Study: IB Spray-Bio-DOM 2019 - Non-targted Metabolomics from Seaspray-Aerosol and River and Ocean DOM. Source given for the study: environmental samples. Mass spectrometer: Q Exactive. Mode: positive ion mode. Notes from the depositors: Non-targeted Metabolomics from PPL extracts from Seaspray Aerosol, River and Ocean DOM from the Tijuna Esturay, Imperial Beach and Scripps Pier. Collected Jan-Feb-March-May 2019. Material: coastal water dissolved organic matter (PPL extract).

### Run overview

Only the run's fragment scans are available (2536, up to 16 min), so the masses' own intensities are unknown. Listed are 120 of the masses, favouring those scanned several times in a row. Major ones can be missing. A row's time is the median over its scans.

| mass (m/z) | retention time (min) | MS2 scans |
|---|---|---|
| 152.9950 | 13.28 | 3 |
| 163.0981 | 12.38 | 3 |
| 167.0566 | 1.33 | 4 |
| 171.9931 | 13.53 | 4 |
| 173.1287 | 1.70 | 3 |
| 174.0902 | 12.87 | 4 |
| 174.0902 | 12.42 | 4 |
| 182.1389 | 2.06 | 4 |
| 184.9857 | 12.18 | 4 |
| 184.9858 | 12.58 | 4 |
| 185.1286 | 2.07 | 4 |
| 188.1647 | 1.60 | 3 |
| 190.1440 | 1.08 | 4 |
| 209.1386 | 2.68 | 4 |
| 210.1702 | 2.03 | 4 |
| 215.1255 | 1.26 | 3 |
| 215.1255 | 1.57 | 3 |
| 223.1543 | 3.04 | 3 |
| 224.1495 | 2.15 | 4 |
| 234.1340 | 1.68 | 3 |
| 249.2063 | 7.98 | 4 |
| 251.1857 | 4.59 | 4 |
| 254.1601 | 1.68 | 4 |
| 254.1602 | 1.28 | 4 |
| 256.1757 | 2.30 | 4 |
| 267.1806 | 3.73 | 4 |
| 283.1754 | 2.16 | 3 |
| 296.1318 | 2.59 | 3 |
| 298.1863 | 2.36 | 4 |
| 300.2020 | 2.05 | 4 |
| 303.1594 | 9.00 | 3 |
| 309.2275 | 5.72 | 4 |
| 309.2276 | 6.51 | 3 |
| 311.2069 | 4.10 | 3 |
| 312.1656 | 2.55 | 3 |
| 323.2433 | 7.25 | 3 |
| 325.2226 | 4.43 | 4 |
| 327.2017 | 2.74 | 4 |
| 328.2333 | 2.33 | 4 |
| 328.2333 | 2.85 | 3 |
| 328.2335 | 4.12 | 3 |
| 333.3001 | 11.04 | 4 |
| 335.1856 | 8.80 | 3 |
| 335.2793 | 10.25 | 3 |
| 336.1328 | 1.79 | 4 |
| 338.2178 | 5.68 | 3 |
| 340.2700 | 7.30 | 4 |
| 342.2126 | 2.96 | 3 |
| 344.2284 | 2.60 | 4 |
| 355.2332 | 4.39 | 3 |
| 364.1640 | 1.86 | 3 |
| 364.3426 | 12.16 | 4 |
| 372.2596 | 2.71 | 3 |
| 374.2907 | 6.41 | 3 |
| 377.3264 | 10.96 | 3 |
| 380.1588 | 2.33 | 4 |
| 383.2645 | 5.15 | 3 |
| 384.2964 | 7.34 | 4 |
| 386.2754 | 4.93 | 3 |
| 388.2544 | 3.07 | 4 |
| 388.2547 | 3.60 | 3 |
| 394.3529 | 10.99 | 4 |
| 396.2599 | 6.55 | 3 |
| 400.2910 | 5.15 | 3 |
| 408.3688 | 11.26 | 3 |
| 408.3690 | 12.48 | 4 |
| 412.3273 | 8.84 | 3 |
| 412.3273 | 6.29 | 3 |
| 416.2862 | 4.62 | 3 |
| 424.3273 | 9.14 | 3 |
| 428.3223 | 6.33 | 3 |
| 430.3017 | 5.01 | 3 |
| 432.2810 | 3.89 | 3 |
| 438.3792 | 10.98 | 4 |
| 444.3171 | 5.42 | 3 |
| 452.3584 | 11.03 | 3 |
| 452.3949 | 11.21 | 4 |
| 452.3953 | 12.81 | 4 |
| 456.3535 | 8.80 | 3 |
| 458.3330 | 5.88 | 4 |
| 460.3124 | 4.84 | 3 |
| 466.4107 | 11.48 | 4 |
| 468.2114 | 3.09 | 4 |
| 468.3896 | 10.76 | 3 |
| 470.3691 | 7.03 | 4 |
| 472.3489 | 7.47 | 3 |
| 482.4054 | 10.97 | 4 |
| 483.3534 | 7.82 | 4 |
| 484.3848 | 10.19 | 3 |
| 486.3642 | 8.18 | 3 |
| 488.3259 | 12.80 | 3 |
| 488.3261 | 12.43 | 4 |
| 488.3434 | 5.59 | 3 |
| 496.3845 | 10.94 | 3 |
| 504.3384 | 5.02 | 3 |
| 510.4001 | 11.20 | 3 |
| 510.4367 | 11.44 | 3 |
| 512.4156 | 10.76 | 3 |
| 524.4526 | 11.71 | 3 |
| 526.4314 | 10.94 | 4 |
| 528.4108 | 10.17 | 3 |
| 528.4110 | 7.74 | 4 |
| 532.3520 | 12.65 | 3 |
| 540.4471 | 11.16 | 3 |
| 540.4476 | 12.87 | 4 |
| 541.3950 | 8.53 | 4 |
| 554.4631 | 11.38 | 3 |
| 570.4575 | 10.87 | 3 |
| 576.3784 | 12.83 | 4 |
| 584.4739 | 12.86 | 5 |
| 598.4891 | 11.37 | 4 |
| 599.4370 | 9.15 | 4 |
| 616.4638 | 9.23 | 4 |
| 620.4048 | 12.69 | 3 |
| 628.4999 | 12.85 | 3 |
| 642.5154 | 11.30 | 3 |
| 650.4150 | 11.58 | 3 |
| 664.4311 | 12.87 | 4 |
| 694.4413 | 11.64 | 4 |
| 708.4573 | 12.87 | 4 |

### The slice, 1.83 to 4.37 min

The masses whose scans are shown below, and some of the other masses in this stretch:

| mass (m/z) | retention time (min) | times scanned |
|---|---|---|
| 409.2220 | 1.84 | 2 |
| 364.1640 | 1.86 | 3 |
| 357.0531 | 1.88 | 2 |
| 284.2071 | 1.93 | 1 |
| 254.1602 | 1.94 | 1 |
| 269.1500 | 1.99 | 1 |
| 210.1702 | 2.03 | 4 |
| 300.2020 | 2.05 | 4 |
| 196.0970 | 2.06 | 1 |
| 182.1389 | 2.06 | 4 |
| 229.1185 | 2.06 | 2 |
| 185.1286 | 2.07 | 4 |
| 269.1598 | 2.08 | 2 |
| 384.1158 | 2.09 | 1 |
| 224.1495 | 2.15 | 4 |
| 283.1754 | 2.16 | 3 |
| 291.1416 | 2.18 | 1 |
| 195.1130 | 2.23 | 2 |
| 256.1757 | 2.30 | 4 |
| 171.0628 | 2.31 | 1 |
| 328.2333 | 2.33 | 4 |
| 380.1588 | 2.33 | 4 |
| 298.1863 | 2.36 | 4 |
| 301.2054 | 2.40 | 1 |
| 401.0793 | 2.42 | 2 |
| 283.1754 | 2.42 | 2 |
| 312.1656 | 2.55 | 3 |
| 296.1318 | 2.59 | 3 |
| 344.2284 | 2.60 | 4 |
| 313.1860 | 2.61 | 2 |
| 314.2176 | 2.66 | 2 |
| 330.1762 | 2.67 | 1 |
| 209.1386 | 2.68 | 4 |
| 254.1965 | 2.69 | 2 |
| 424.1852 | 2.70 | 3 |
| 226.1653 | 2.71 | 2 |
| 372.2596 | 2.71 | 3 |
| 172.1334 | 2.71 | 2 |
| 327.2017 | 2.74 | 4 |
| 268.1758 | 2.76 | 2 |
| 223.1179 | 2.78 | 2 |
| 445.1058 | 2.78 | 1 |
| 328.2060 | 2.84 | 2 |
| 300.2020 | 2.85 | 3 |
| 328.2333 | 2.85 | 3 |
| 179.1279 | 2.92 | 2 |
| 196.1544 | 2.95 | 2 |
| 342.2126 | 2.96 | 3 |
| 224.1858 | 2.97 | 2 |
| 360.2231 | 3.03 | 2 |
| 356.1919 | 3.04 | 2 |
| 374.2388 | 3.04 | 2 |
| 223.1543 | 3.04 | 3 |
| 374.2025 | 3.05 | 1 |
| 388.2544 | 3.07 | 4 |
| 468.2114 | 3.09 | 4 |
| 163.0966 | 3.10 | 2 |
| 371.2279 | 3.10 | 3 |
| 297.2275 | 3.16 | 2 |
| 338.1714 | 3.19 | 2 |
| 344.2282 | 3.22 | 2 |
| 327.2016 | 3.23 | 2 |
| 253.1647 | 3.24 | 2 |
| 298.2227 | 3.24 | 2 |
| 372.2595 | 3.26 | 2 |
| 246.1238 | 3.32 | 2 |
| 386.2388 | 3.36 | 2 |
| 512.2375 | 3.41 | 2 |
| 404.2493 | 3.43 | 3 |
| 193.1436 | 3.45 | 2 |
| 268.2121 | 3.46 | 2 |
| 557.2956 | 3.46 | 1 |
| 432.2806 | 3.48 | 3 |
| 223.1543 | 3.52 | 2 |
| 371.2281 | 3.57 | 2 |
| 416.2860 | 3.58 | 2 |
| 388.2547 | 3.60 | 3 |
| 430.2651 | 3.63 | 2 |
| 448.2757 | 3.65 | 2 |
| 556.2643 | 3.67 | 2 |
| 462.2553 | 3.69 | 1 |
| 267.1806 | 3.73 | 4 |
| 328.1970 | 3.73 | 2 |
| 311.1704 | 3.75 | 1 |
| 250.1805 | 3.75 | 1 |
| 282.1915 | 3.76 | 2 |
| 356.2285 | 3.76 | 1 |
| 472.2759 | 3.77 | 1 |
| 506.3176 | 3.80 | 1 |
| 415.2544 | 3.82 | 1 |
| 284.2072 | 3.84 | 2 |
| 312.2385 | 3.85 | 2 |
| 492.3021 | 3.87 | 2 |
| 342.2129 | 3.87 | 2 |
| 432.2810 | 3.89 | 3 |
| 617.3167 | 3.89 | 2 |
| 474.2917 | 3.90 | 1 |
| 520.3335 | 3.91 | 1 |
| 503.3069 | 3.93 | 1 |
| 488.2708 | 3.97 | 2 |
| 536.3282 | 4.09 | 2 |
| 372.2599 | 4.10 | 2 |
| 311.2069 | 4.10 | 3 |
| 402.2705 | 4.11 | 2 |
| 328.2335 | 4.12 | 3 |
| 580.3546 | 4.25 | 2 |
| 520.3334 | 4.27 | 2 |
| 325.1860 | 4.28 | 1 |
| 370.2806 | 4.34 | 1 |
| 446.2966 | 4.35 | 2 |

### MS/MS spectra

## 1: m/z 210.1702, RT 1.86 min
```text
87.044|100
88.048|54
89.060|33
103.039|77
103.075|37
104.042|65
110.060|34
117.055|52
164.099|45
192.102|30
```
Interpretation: Ion formula C9H24NO4+; adduct and structure open. A better scan would help confirm this.

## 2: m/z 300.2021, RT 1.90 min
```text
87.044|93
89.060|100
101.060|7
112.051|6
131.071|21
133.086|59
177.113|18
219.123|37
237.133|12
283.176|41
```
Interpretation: [M+NH4]+ of C12H26O7, probably Hexaethylene glycol, OCCOCCOCCOCCOCCOCCO. Confidence 0.80. Likely class: Organooxygen compounds.
Ranked candidates for C12H26O7 [M+NH4]+:
- 0.80 Hexaethylene glycol, OCCOCCOCCOCCOCCOCCO
- 0.20 something else
Peaks:
- 283.176: C12H27O7+ (loss of NH3)
- 237.133: C10H21O6+ (piece *OCCOCCOCCOCCOCCO)
- 219.123: C10H19O5+
- 131.071: C6H11O3+
- 101.060: C5H9O2+
- 89.060: C4H9O2+ (piece *CCOCCO)
- 87.044: C4H7O2+

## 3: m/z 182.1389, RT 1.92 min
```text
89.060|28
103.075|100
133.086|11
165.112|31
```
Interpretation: [M+NH4]+ of C7H16O4, probably Triethylene glycol monomethyl ether, COCCOCCOCCO. Confidence 0.80. Likely class: Organooxygen compounds.
Ranked candidates for C7H16O4 [M+NH4]+:
- 0.80 Triethylene glycol monomethyl ether, COCCOCCOCCO
- 0.20 something else
Peaks:
- 165.112: C7H17O4+ (loss of NH3)
- 103.075: C5H11O2+ (piece *CCOCCOC)
- 89.060: C4H9O2+

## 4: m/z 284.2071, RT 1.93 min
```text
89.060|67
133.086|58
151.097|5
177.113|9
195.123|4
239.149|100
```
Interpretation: Tentatively 3,6,9,12,15-Pentaoxaheptadecan-1-ol, CCOCCOCCOCCOCCOCCO (C12H26O6, [M+NH4]+). Confidence 0.55. Likely class: Organooxygen compounds.
Ranked candidates for C12H26O6 [M+NH4]+:
- 0.55 3,6,9,12,15-Pentaoxaheptadecan-1-ol, CCOCCOCCOCCOCCOCCO
- 0.45 something else
Peaks:
- 239.149: C10H23O6+ (loss of C2H7N)
- 195.123: C8H19O5+ (loss of C4H11NO)
- 151.097: C6H15O4+ (loss of C6H15NO2)
- 89.060: C4H9O2+

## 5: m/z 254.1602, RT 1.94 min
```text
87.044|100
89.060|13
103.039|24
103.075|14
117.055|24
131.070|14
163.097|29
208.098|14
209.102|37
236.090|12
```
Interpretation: Ion C10H24NO6+, likely [M+NH4]+ of C10H20O6; structure open. Confidence 0.75.
Peaks:
- 209.102: C8H17O6+ (loss of C2H7N)
- 163.097: C7H15O4+ (loss of C3H9NO2)
- 131.070: C6H11O3+
- 117.055: C5H9O3+
- 103.075: C5H11O2+ (loss of C5H13NO4)
- 103.039: C4H7O3+
- 89.060: C4H9O2+ (loss of C6H15NO4)
- 87.044: C4H7O2+

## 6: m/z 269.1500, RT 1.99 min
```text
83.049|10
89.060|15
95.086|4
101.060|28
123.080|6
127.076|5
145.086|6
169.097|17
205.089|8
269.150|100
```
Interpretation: Best ion formula, uncertain: C13H21N2O4+. Confidence 0.82.
Peaks:
- 269.150: C13H21N2O4+ (precursor)
- 169.097: C8H13N2O2+ (loss of C5H8O2)
- 145.086: C7H13O3+ (loss of C6H8N2O)
- 127.076: C7H11O2+ (loss of C6H10N2O2)
- 123.080: C8H11O+ (loss of C5H10N2O3)
- 101.060: C5H9O2+ (loss of C8H12N2O2)
- 95.086: C7H11+ (loss of C6H10N2O4)
- 89.060: C4H9O2+ (loss of C9H12N2O2)
- 83.049: C5H7O+ (loss of C8H14N2O3)

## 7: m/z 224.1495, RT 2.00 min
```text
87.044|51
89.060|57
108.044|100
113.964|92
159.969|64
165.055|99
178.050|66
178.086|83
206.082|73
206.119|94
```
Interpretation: Fragments with one fitting formula: 89.060 C4H9O2+. No formula scored well. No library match.

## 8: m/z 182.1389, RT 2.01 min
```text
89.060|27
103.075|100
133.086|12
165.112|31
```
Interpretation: [M+NH4]+ of C7H16O4, probably Triethylene glycol monomethyl ether, COCCOCCOCCO. Confidence 0.80. Likely class: Organooxygen compounds.
Ranked candidates for C7H16O4 [M+NH4]+:
- 0.80 Triethylene glycol monomethyl ether, COCCOCCOCCO
- 0.20 something else
Peaks:
- 165.112: C7H17O4+ (loss of NH3)
- 103.075: C5H11O2+ (piece *CCOCCOC)
- 89.060: C4H9O2+

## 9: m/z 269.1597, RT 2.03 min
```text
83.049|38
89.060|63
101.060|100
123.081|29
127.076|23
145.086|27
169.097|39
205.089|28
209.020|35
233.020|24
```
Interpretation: Fragments with one fitting formula: 169.097 C8H13N2O2+, 89.060 C4H9O2+. No formula scored well. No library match.

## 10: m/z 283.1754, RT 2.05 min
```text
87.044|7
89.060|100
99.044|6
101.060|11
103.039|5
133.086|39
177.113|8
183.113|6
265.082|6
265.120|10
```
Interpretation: Candidate ion formulas, none certain: C12H27O7+ 0.65. Top candidate: [M+H]+ of C12H26O7. Assuming C12H27O7+: fragments: 103.039 C4H7O3+, 101.060 C5H9O2+, 99.044 C5H7O2+, 89.060 C4H9O2+, 87.044 C4H7O2+. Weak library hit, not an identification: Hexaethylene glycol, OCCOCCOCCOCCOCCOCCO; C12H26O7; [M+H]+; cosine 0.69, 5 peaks.

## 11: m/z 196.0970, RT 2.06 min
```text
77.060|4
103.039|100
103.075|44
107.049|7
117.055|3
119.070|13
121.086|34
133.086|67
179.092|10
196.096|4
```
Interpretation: Ion formula C10H14NO3+; adduct and structure open. Confidence 0.99.
Peaks:
- 196.096: C10H14NO3+ (precursor)
- 119.070: C5H11O3+ (loss of C5H3N)
- 107.049: C7H7O+ (loss of C3H7NO2)
- 103.075: C5H11O2+ (loss of C5H3NO)
- 103.039: C4H7O3+ (loss of C6H7N)

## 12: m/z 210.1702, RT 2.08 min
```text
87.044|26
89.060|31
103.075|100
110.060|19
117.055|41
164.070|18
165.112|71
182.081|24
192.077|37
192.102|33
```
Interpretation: Ion C9H24NO4+, likely [M+NH4]+ of C9H20O4; structure open. Confidence 0.89. Likely class: Organooxygen compounds. A better scan would help confirm this.
Peaks:
- 165.112: C7H17O4+ (loss of C2H7N)
- 103.075: C5H11O2+
- 89.060: C4H9O2+
- 87.044: C4H7O2+

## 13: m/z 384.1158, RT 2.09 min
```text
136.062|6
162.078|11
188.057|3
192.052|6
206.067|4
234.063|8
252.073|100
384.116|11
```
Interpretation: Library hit: S-N6-succinyladenosine; C14H17N5O8; [M+H]+; O=C(O)CC(Nc1ncnc2c1ncn2C1OC(CO)C(O)C1O)C(=O)O.
Peaks:
- 384.116: C14H18N5O8+ (precursor)
- 252.073: C9H10N5O4+ (piece *n1cnc2c(NC(CC(=O)O)C(=O)O)ncnc21)
- 234.063: C9H8N5O3+ (loss of C5H10O5)
- 206.067: C8H8N5O2+ (loss of C6H10O6)
- 192.052: C7H6N5O2+ (loss of C7H12O6)
- 188.057: C8H6N5O+ (loss of C6H12O7)
- 162.078: C7H8N5+
- 136.062: C5H6N5+ protonated adenine

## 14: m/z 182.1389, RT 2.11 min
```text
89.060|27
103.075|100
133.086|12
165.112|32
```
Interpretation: [M+NH4]+ of C7H16O4, probably Triethylene glycol monomethyl ether, COCCOCCOCCO. Confidence 0.80. Likely class: Organooxygen compounds.
Ranked candidates for C7H16O4 [M+NH4]+:
- 0.80 Triethylene glycol monomethyl ether, COCCOCCOCCO
- 0.20 something else
Peaks:
- 165.112: C7H17O4+ (loss of NH3)
- 103.075: C5H11O2+ (piece *CCOCCOC)
- 89.060: C4H9O2+

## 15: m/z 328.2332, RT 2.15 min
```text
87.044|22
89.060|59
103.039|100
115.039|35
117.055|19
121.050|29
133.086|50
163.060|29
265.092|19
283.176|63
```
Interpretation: Ion C14H34NO7+, likely [M+NH4]+ of C14H30O7; structure open. Confidence 0.86. Likely class: Organooxygen compounds. A better scan would help confirm this.
Peaks:
- 283.176: C12H27O7+ (loss of C2H7N)
- 163.060: C6H11O5+
- 121.050: C4H9O4+
- 117.055: C5H9O3+
- 115.039: C5H7O3+
- 103.039: C4H7O3+
- 89.060: C4H9O2+
- 87.044: C4H7O2+

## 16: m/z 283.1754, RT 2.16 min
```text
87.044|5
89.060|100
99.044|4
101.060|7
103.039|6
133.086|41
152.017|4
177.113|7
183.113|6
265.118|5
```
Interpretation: Candidate ion formulas, none certain: C12H27O7+ 0.58. Top candidate: [M+H]+ of C12H26O7. Assuming C12H27O7+: assigned product ions: 177.113 C8H17O4+, 103.039 C4H7O3+, 101.060 C5H9O2+, 89.060 C4H9O2+, 87.044 C4H7O2+. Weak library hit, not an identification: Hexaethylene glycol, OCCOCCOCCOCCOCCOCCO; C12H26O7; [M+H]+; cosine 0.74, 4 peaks.

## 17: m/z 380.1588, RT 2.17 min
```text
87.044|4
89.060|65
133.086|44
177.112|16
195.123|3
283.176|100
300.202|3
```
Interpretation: Tentatively O=S(=O)(O)OCCOCCOCCOCCOCCOCCO (C12H26O10S, [M+NH4]+). Confidence 0.63. Likely class: Organic sulfuric acids and derivatives.
Ranked candidates for C12H26O10S [M+NH4]+:
- 0.63 O=S(=O)(O)OCCOCCOCCOCCOCCOCCO
- 0.37 something else
Peaks:
- 283.176: C12H27O7+ (loss of H3NO3S)
- 177.112: C8H17O4+
- 89.060: C4H9O2+

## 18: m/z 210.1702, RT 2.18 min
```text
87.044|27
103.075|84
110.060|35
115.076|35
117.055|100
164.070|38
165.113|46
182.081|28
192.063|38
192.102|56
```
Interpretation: Ion formula C9H24NO4+; adduct and structure open. A better scan would help confirm this.

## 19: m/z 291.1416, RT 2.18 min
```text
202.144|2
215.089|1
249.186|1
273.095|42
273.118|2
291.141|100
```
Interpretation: Ion formula C11H24NaO7+; adduct and structure open. This ion alone may not settle the call.

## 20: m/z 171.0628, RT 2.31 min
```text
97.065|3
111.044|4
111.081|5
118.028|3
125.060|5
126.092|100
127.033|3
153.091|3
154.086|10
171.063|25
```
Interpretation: Best ion formula, uncertain: C6H12NaO4+. A better scan would help confirm this. Some main peaks are unassigned, so the spectrum may be mixed.

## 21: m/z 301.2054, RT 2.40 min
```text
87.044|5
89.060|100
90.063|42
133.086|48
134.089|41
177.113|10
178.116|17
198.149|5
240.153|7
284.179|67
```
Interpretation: Best ion formula, uncertain: C12H30NO7+. What was isolated is the M+1 isotope of that ion.

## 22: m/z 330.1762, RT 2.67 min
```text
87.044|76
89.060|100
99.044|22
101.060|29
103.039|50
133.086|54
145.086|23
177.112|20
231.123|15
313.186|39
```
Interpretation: Ion C12H28NO9+, likely [M+NH4]+ of C12H24O9; structure open. Confidence 0.88.
Peaks:
- 231.123: C11H19O5+
- 177.112: C8H17O4+ (loss of C4H11NO5)
- 145.086: C7H13O3+
- 103.039: C4H7O3+
- 101.060: C5H9O2+
- 99.044: C5H7O2+
- 89.060: C4H9O2+
- 87.044: C4H7O2+

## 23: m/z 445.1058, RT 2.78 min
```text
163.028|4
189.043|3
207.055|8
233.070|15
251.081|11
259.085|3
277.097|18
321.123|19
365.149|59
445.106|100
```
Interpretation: Precursor loses SO3 to 365.149. No formula scored well. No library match.

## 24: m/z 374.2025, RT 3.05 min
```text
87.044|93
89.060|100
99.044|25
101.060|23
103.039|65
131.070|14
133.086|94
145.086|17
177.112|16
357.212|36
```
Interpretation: Best ion formula, uncertain: C14H32NO10+. Confidence 0.61.
Peaks:
- 177.112: C8H17O4+ (loss of C6H15NO6)
- 145.086: C7H13O3+
- 131.070: C6H11O3+
- 103.039: C4H7O3+
- 101.060: C5H9O2+
- 99.044: C5H7O2+
- 89.060: C4H9O2+
- 87.044: C4H7O2+

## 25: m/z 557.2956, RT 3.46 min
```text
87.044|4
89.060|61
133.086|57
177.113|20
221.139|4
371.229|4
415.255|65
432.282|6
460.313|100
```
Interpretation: Fragments with one fitting formula: 89.060 C4H9O2+. No formula scored well. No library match.

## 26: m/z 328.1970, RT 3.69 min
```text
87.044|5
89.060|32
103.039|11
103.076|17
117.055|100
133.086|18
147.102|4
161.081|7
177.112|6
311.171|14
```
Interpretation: [M+NH4]+ of C13H26O8, probably COC(=O)COCCOCCOCCOCCOCCO. Confidence 0.73. Likely class: Carboxylic acids and derivatives.
Ranked candidates for C13H26O8 [M+NH4]+:
- 0.73 COC(=O)COCCOCCOCCOCCOCCO
- 0.27 something else
Peaks:
- 311.171: C13H27O8+ (loss of NH3)
- 177.112: C8H17O4+ (piece *CCOCCOCCOCCO)
- 161.081: C7H13O4+
- 147.102: C7H15O3+ (loss of C6H15NO5)
- 117.055: C5H9O3+
- 103.076: C5H11O2+
- 103.039: C4H7O3+
- 89.060: C4H9O2+ (piece *CCOCCO)
- 87.044: C4H7O2+

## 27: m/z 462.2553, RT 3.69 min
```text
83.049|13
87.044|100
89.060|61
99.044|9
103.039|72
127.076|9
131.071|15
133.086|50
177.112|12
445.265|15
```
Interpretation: Best ion formula, uncertain: C18H40NO12+. This ion alone may not settle the call. Confidence 0.83.
Peaks:
- 177.112: C8H17O4+
- 131.071: C6H11O3+
- 127.076: C7H11O2+
- 103.039: C4H7O3+
- 99.044: C5H7O2+
- 89.060: C4H9O2+
- 87.044: C4H7O2+
- 83.049: C5H7O+

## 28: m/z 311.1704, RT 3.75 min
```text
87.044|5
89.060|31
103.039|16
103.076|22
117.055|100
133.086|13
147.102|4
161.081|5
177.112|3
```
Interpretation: Elutes with scan 26, and the two masses fit one molecule, C13H26O8, as [M+NH4]+ there and [M+H]+ here. So this ion is probably C13H27O8+.
Peaks:
- 161.081: C7H13O4+ (loss of C6H14O4)
- 117.055: C5H9O3+ (loss of C8H18O5)
- 103.076: C5H11O2+
- 103.039: C4H7O3+
- 89.060: C4H9O2+
- 87.044: C4H7O2+

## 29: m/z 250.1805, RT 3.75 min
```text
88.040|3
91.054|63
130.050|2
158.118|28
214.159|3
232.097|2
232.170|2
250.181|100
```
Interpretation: Ion C15H24NO2+, likely [M]+ of C15H24NO2; structure open. Confidence 0.90.
Ranked candidates:
- 0.21 C[N+](C)(CCCCCC(=O)O)Cc1ccccc1 as [M]+ (in silico)
- 0.03 8-(benzylamino)octanoic acid, O=C(O)CCCCCCCNCc1ccccc1 as [M+H]+
- 0.76 something else
Peaks:
- 250.181: C15H24NO2+ (precursor)
- 214.159: C15H20N+ (loss of 2 H2O)
- 158.118: C8H16NO2+ (loss of C7H8)
- 91.054: C7H7+ (loss of C8H17NO2)
- 88.040: C3H6NO2+ (loss of C12H18)

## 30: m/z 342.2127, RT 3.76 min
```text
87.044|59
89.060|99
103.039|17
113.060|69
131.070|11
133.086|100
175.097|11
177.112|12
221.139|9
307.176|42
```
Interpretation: Ion C14H32NO8+, likely [M+NH4]+ of C14H28O8; structure open. Confidence 0.99.
Peaks:
- 307.176: C14H27O7+ (loss of H2O + NH3)
- 221.139: C10H21O5+ (loss of C4H11NO3)
- 177.112: C8H17O4+ (loss of C6H15NO4)
- 175.097: C8H15O4+
- 131.070: C6H11O3+
- 113.060: C6H9O2+
- 103.039: C4H7O3+
- 89.060: C4H9O2+
- 87.044: C4H7O2+

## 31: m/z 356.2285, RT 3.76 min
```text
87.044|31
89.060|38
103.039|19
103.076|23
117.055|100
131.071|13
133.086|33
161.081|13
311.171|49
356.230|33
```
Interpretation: Ion C15H34NO8+, likely [M+NH4]+ of C15H30O8; structure open. Confidence 0.81.
Ranked candidates for C15H30O8 [M+NH4]+:
- 0.29 COCCOCCOCCOCCOCCOCCC(=O)OC
- 0.71 something else
Peaks:
- 356.230: C15H34NO8+ (precursor)
- 311.171: C13H27O8+ (loss of C2H7N)
- 161.081: C7H13O4+
- 131.071: C6H11O3+
- 117.055: C5H9O3+
- 103.076: C5H11O2+
- 103.039: C4H7O3+
- 89.060: C4H9O2+
- 87.044: C4H7O2+

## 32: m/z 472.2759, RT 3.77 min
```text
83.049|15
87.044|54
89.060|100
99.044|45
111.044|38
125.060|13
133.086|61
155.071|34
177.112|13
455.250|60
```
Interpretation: Ion C20H42NO11+, likely [M+NH4]+ of C20H38O11; structure open. Confidence 0.95.
Ranked candidates for C20H38O11 [M+NH4]+:
- 0.12 OCCOCCOCCOCCOC1COC2C(OCCOCCOCCO)COC12 (in silico)
- 0.03 OCCOCCOCCOCCOC=COC=COCCOCCOCCOCCO (in silico)
- 0.85 something else
Peaks:
- 455.250: C20H39O11+ (loss of NH3)
- 177.112: C8H17O4+
- 155.071: C8H11O3+
- 125.060: C7H9O2+
- 111.044: C6H7O2+
- 99.044: C5H7O2+
- 89.060: C4H9O2+
- 87.044: C4H7O2+
- 83.049: C5H7O+

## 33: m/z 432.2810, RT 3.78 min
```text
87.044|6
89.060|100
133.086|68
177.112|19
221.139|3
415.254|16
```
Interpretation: [M+NH4]+ of C18H38O10, probably Nonaethylene glycol, OCCOCCOCCOCCOCCOCCOCCOCCOCCO. Confidence 0.72. Likely class: Organooxygen compounds.
Ranked candidates for C18H38O10 [M+NH4]+:
- 0.72 Nonaethylene glycol, OCCOCCOCCOCCOCCOCCOCCOCCOCCO
- 0.28 something else
Peaks:
- 415.254: C18H39O10+ (loss of NH3)
- 177.112: C8H17O4+ (piece *CCOCCOCCOCCO)
- 89.060: C4H9O2+ (piece *CCOCCO)
- 87.044: C4H7O2+

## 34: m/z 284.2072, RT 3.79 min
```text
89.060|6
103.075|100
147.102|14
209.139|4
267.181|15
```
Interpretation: Ion C12H30NO6+, likely [M+NH4]+ of C12H26O6; structure open. Confidence 0.99. Likely class: Organooxygen compounds.
Peaks:
- 267.181: C12H27O6+ (loss of NH3)
- 147.102: C7H15O3+
- 103.075: C5H11O2+
- 89.060: C4H9O2+

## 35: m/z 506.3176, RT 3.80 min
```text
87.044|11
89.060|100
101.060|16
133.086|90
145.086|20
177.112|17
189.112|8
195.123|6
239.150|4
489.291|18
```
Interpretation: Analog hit: undecaethylene glycol | OCCOCCOCCOCCOCCOCCOCCOCCOCCOCCOCCO | [M+NH4]+ | delta -14.0157 | -CH2. Likely C21H44O12, observed as [M+NH4]+. Treat the relationship as a lead only.
Peaks:
- 489.291: C21H45O12+ (loss of NH3)
- 177.112: C8H17O4+
- 89.060: C4H9O2+
- 87.044: C4H7O2+

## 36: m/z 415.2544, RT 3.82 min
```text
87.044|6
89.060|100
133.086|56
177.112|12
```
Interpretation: Comes out with scan 33, and the two masses fit one molecule, C18H38O10, as [M+NH4]+ there and [M+H]+ here. C18H38O10, [M+H]+: Nonaethylene glycol or an isomer (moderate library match). OCCOCCOCCOCCOCCOCCOCCOCCOCCO.
Peaks:
- 177.112: C8H17O4+
- 89.060: C4H9O2+
- 87.044: C4H7O2+

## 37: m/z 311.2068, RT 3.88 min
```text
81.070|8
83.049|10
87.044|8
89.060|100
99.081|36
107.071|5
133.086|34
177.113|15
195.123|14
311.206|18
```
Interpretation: Ion C14H31O7+, likely [M+H]+ of C14H30O7; structure open. Confidence 0.98. Likely class: Organooxygen compounds.
Ranked candidates for C14H30O7 [M+H]+:
- 0.49 CCC(CO)(CO)COCCOCCOCCOCCO
- 0.51 something else
Peaks:
- 311.206: C14H31O7+ (precursor)
- 195.123: C8H19O5+ (loss of C6H12O2)
- 177.113: C8H17O4+ (loss of C6H14O3)
- 107.071: C4H11O3+
- 99.081: C6H11O+
- 89.060: C4H9O2+
- 87.044: C4H7O2+
- 83.049: C5H7O+
- 81.070: C6H9+

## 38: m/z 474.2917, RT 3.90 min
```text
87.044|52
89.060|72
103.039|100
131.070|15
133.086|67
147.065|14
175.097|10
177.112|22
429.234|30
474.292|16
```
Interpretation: Ion C20H44NO11+, likely [M+NH4]+ of C20H40O11; structure open. Confidence 0.98.
Ranked candidates for C20H40O11 [M+NH4]+:
- 0.19 CCOC(=O)COCCOCCOCCOCCOCCOCCOCCOCCO (in silico)
- 0.81 something else
Peaks:
- 474.292: C20H44NO11+ (precursor)
- 429.234: C18H37O11+ (loss of C2H7N)
- 177.112: C8H17O4+
- 175.097: C8H15O4+
- 147.065: C6H11O4+
- 131.070: C6H11O3+
- 103.039: C4H7O3+
- 89.060: C4H9O2+
- 87.044: C4H7O2+

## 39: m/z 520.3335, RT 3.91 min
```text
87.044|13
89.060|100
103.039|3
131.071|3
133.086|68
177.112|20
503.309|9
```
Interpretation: C22H46O12, seen as [M+NH4]+. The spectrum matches undecaethylene glycol, OCCOCCOCCOCCOCCOCCOCCOCCOCCOCCOCCO (MSI level 2). Compound class: Organic oxygen compounds / Organooxygen compounds.
Peaks:
- 177.112: C8H17O4+ (piece *CCOCCOCCOCCO)
- 131.071: C6H11O3+
- 89.060: C4H9O2+ (piece *CCOCCO)
- 87.044: C4H7O2+

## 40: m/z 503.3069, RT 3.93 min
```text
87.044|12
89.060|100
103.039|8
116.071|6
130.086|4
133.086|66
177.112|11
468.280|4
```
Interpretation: Appears at about the same time as scan 39, and the two masses fit one molecule, C22H46O12, as [M+NH4]+ there and [M+H]+ here. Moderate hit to undecaethylene glycol, OCCOCCOCCOCCOCCOCCOCCOCCOCCOCCOCCO; C22H46O12 as [M+H]+. The formula is firmer than the structure.
Peaks:
- 177.112: C8H17O4+
- 89.060: C4H9O2+
- 87.044: C4H7O2+

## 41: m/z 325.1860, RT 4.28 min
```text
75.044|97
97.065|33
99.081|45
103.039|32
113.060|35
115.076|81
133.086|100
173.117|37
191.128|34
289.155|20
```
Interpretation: Ion C14H29O8+, likely [M+H]+ of C14H28O8; structure open. Confidence 0.82.
Peaks:
- 191.128: C9H19O4+ (loss of C5H10O4)
- 173.117: C9H17O3+ (loss of C5H12O5)
- 115.076: C6H11O2+
- 113.060: C6H9O2+
- 103.039: C4H7O3+
- 99.081: C6H11O+
- 97.065: C6H9O+
- 75.044: C3H7O2+

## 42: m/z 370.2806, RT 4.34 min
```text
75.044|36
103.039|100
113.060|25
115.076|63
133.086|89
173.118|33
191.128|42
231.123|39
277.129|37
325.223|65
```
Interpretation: Ion C17H40NO7+, likely [M+NH4]+ of C17H36O7; structure open. Confidence 0.71.
Peaks:
- 325.223: C15H33O7+ (loss of C2H7N)
- 191.128: C9H19O4+
- 173.118: C9H17O3+
- 115.076: C6H11O2+
- 113.060: C6H9O2+
- 103.039: C4H7O3+
- 75.044: C3H7O2+

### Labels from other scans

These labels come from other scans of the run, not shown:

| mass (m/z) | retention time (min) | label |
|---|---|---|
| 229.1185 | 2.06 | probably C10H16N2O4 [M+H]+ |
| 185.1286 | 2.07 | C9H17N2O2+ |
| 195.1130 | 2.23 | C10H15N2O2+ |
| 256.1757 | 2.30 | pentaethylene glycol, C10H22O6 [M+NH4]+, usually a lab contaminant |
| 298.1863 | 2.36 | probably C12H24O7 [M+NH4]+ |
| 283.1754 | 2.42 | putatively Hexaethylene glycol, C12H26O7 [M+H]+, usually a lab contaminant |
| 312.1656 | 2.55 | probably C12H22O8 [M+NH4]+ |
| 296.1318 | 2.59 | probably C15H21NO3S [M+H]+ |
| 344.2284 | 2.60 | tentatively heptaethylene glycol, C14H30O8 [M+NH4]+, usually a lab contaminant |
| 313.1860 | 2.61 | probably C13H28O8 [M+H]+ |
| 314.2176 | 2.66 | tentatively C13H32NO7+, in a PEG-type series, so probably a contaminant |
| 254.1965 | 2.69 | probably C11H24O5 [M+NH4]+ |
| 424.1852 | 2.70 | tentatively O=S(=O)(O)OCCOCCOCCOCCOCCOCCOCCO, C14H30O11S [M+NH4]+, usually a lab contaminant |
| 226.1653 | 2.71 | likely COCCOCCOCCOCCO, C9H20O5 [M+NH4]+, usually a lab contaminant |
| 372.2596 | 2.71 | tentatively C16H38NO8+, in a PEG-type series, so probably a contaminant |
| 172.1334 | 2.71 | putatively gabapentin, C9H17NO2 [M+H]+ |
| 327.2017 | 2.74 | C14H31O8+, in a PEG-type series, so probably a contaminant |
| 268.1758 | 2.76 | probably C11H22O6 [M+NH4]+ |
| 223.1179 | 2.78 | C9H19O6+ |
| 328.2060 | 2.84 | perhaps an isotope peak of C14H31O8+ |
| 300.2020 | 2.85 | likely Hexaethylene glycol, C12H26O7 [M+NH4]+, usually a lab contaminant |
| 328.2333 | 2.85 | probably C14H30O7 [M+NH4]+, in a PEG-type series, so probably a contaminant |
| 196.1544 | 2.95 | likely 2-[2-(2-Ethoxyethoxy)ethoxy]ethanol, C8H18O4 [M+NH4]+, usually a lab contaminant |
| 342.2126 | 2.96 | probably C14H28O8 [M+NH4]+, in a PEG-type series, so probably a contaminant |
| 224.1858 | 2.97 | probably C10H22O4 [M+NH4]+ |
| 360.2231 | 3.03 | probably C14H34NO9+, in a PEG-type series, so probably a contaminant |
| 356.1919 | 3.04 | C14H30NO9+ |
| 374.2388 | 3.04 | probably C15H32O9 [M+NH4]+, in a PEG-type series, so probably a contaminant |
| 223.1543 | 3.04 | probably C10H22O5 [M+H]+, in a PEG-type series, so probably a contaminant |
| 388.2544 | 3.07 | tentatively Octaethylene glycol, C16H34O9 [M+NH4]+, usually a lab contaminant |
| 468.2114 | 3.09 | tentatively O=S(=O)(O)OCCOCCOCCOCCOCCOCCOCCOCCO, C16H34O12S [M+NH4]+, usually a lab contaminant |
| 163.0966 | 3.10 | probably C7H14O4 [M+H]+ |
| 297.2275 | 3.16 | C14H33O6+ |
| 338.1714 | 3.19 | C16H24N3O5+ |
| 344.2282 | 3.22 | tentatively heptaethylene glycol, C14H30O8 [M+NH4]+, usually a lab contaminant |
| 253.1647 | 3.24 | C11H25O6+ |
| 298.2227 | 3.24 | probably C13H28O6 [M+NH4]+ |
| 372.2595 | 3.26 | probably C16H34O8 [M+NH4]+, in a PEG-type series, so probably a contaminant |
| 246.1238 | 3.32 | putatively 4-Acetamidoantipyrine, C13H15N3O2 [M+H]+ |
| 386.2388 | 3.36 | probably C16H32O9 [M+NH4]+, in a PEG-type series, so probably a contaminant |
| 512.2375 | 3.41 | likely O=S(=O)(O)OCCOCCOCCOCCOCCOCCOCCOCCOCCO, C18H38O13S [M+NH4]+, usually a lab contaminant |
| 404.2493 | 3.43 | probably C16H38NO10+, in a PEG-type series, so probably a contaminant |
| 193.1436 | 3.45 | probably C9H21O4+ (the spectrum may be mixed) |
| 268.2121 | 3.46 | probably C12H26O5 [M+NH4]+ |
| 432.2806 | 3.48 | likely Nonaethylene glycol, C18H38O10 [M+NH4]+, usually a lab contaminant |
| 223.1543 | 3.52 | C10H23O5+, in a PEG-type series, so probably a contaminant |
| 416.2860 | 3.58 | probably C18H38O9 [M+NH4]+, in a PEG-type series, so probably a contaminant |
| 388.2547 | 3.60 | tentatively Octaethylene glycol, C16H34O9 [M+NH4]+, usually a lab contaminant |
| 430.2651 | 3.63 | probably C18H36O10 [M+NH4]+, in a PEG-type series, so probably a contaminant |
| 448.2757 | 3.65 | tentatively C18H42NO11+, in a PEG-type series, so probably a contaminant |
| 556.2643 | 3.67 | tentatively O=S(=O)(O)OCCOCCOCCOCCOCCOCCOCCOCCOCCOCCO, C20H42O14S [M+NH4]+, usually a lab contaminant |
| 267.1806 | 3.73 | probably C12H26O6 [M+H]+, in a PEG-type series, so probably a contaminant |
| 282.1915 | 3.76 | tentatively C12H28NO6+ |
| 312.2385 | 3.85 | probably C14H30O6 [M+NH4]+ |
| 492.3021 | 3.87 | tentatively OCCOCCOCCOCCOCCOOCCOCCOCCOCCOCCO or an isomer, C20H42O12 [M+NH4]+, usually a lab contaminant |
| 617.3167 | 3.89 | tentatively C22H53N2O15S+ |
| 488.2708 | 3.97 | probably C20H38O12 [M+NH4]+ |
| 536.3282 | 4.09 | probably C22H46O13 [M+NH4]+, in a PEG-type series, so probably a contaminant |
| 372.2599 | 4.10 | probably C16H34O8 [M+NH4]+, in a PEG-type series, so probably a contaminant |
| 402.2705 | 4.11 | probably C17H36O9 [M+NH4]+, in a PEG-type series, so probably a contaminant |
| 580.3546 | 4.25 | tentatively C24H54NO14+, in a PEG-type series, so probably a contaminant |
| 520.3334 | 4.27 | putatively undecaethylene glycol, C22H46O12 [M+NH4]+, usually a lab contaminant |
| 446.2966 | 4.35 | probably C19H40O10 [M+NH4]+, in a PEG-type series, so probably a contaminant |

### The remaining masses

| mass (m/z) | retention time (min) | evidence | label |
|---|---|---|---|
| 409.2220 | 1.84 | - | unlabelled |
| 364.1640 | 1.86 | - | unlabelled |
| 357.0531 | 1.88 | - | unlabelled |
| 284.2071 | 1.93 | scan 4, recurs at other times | tentatively 3,6,9,12,15-Pentaoxaheptadecan-1-ol, C12H26O6 [M+NH4]+, usually a lab contaminant (perhaps background, or a peak's tail) |
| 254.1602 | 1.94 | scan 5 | probably C10H20O6 [M+NH4]+ |
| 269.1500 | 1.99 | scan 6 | tentatively C13H21N2O4+ |
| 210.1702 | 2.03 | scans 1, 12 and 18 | probably C9H20O4 [M+NH4]+ |
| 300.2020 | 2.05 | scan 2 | likely Hexaethylene glycol, C12H26O7 [M+NH4]+, usually a lab contaminant |
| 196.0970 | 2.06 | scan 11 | C10H14NO3+ |
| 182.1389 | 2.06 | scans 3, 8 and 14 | likely Triethylene glycol monomethyl ether, C7H16O4 [M+NH4]+, usually a lab contaminant |
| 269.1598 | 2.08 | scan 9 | unlabelled |
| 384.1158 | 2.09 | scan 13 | putatively S-N6-succinyladenosine, C14H17N5O8 [M+H]+ |
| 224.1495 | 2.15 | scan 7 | unlabelled |
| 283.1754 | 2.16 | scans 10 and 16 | unlabelled |
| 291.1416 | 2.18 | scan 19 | probably C11H24NaO7+ |
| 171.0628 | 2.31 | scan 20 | tentatively C6H12NaO4+ (the spectrum may be mixed) |
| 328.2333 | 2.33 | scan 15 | probably C14H30O7 [M+NH4]+, in a PEG-type series, so probably a contaminant |
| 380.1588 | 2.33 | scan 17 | tentatively O=S(=O)(O)OCCOCCOCCOCCOCCOCCO, C12H26O10S [M+NH4]+, usually a lab contaminant |
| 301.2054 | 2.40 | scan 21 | perhaps an isotope peak of C12H30NO7+ |
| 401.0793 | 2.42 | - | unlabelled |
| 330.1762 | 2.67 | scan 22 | probably C12H24O9 [M+NH4]+ |
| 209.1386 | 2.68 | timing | probably [M+H]+ of the molecule that gives 226.1653 (likely COCCOCCOCCOCCO), usually a lab contaminant |
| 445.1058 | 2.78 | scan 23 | unlabelled |
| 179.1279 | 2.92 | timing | probably [M+H]+ of the molecule that gives 196.1544 (likely 2-[2-(2-Ethoxyethoxy)ethoxy]ethanol), usually a lab contaminant |
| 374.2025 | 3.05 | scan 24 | tentatively C14H32NO10+ |
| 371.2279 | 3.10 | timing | probably [M+H]+ of the molecule that gives 388.2544 (tentatively Octaethylene glycol), usually a lab contaminant |
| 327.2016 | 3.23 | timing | probably [M+H]+ of the molecule that gives 344.2282 (tentatively heptaethylene glycol), usually a lab contaminant |
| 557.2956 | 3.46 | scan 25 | unlabelled |
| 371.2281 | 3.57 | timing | probably [M+H]+ of the molecule that gives 388.2547 (tentatively Octaethylene glycol), usually a lab contaminant |
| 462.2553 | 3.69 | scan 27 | tentatively C18H40NO12+ |
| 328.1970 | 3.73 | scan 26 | likely COC(=O)COCCOCCOCCOCCOCCO, C13H26O8 [M+NH4]+, usually a lab contaminant |
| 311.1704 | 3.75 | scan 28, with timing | probably [M+H]+ of the molecule that gives 328.1970 (likely COC(=O)COCCOCCOCCOCCOCCO), usually a lab contaminant |
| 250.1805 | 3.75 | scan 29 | probably C15H24NO2 [M]+ |
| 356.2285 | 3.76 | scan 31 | probably C15H30O8 [M+NH4]+, in a PEG-type series, so probably a contaminant |
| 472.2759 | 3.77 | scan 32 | probably C20H38O11 [M+NH4]+ |
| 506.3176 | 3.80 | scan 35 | probably C21H44O12 [M+NH4]+, in a PEG-type series, so probably a contaminant |
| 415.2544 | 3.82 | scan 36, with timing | probably [M+H]+ of the molecule that gives 432.2810 (likely Nonaethylene glycol), usually a lab contaminant |
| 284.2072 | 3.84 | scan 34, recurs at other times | probably C12H26O6 [M+NH4]+ (perhaps background, or a peak's tail) |
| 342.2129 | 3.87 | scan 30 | probably C14H28O8 [M+NH4]+, in a PEG-type series, so probably a contaminant |
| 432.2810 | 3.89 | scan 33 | likely Nonaethylene glycol, C18H38O10 [M+NH4]+, usually a lab contaminant |
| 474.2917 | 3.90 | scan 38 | probably C20H40O11 [M+NH4]+, in a PEG-type series, so probably a contaminant |
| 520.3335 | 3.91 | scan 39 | putatively undecaethylene glycol, C22H46O12 [M+NH4]+, usually a lab contaminant |
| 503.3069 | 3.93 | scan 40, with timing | probably [M+H]+ of the molecule that gives 520.3335 (putatively undecaethylene glycol), usually a lab contaminant |
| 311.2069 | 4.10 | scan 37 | probably C14H30O7 [M+H]+, in a PEG-type series, so probably a contaminant |
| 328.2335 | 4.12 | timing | probably [M+NH4]+ of the molecule that gives 311.2069 (C14H30O7), in a PEG-type series, so probably a contaminant |
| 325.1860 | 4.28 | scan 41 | probably C14H28O8 [M+H]+ |
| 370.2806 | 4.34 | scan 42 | probably C17H36O7 [M+NH4]+ |

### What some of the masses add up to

- At 2.71 min, 2 masses probably come from one molecule, likely COCCOCCOCCOCCO (C9H20O5), usually a lab contaminant: 226.1653 [M+NH4]+ and 209.1386 [M+H]+.
- At 2.95 min, 2 masses probably come from one molecule, likely 2-[2-(2-Ethoxyethoxy)ethoxy]ethanol (C8H18O4), usually a lab contaminant: 196.1544 [M+NH4]+ and 179.1279 [M+H]+.
- At 3.07 min, 2 masses probably come from one molecule, tentatively Octaethylene glycol (C16H34O9), usually a lab contaminant: 388.2544 [M+NH4]+ and 371.2279 [M+H]+.
- At 3.22 min, 2 masses probably come from one molecule, tentatively heptaethylene glycol (C14H30O8), usually a lab contaminant: 344.2282 [M+NH4]+ and 327.2016 [M+H]+.
- At 3.60 min, 2 masses probably come from one molecule, tentatively Octaethylene glycol (C16H34O9), usually a lab contaminant: 388.2547 [M+NH4]+ and 371.2281 [M+H]+.
- At 3.73 min, 2 masses probably come from one molecule, likely COC(=O)COCCOCCOCCOCCOCCO (C13H26O8), usually a lab contaminant: 328.1970 [M+NH4]+ and 311.1704 [M+H]+.
- At 3.89 min, 2 masses probably come from one molecule, likely Nonaethylene glycol (C18H38O10), usually a lab contaminant: 432.2810 [M+NH4]+ and 415.2544 [M+H]+.
- At 3.91 min, 2 masses probably come from one molecule, putatively undecaethylene glycol (C22H46O12), usually a lab contaminant: 520.3335 [M+NH4]+ and 503.3069 [M+H]+.
- At 4.10 min, 2 masses probably come from one molecule, C14H30O7, in a PEG-type series, so probably a contaminant: 311.2069 [M+H]+ and 328.2335 [M+NH4]+.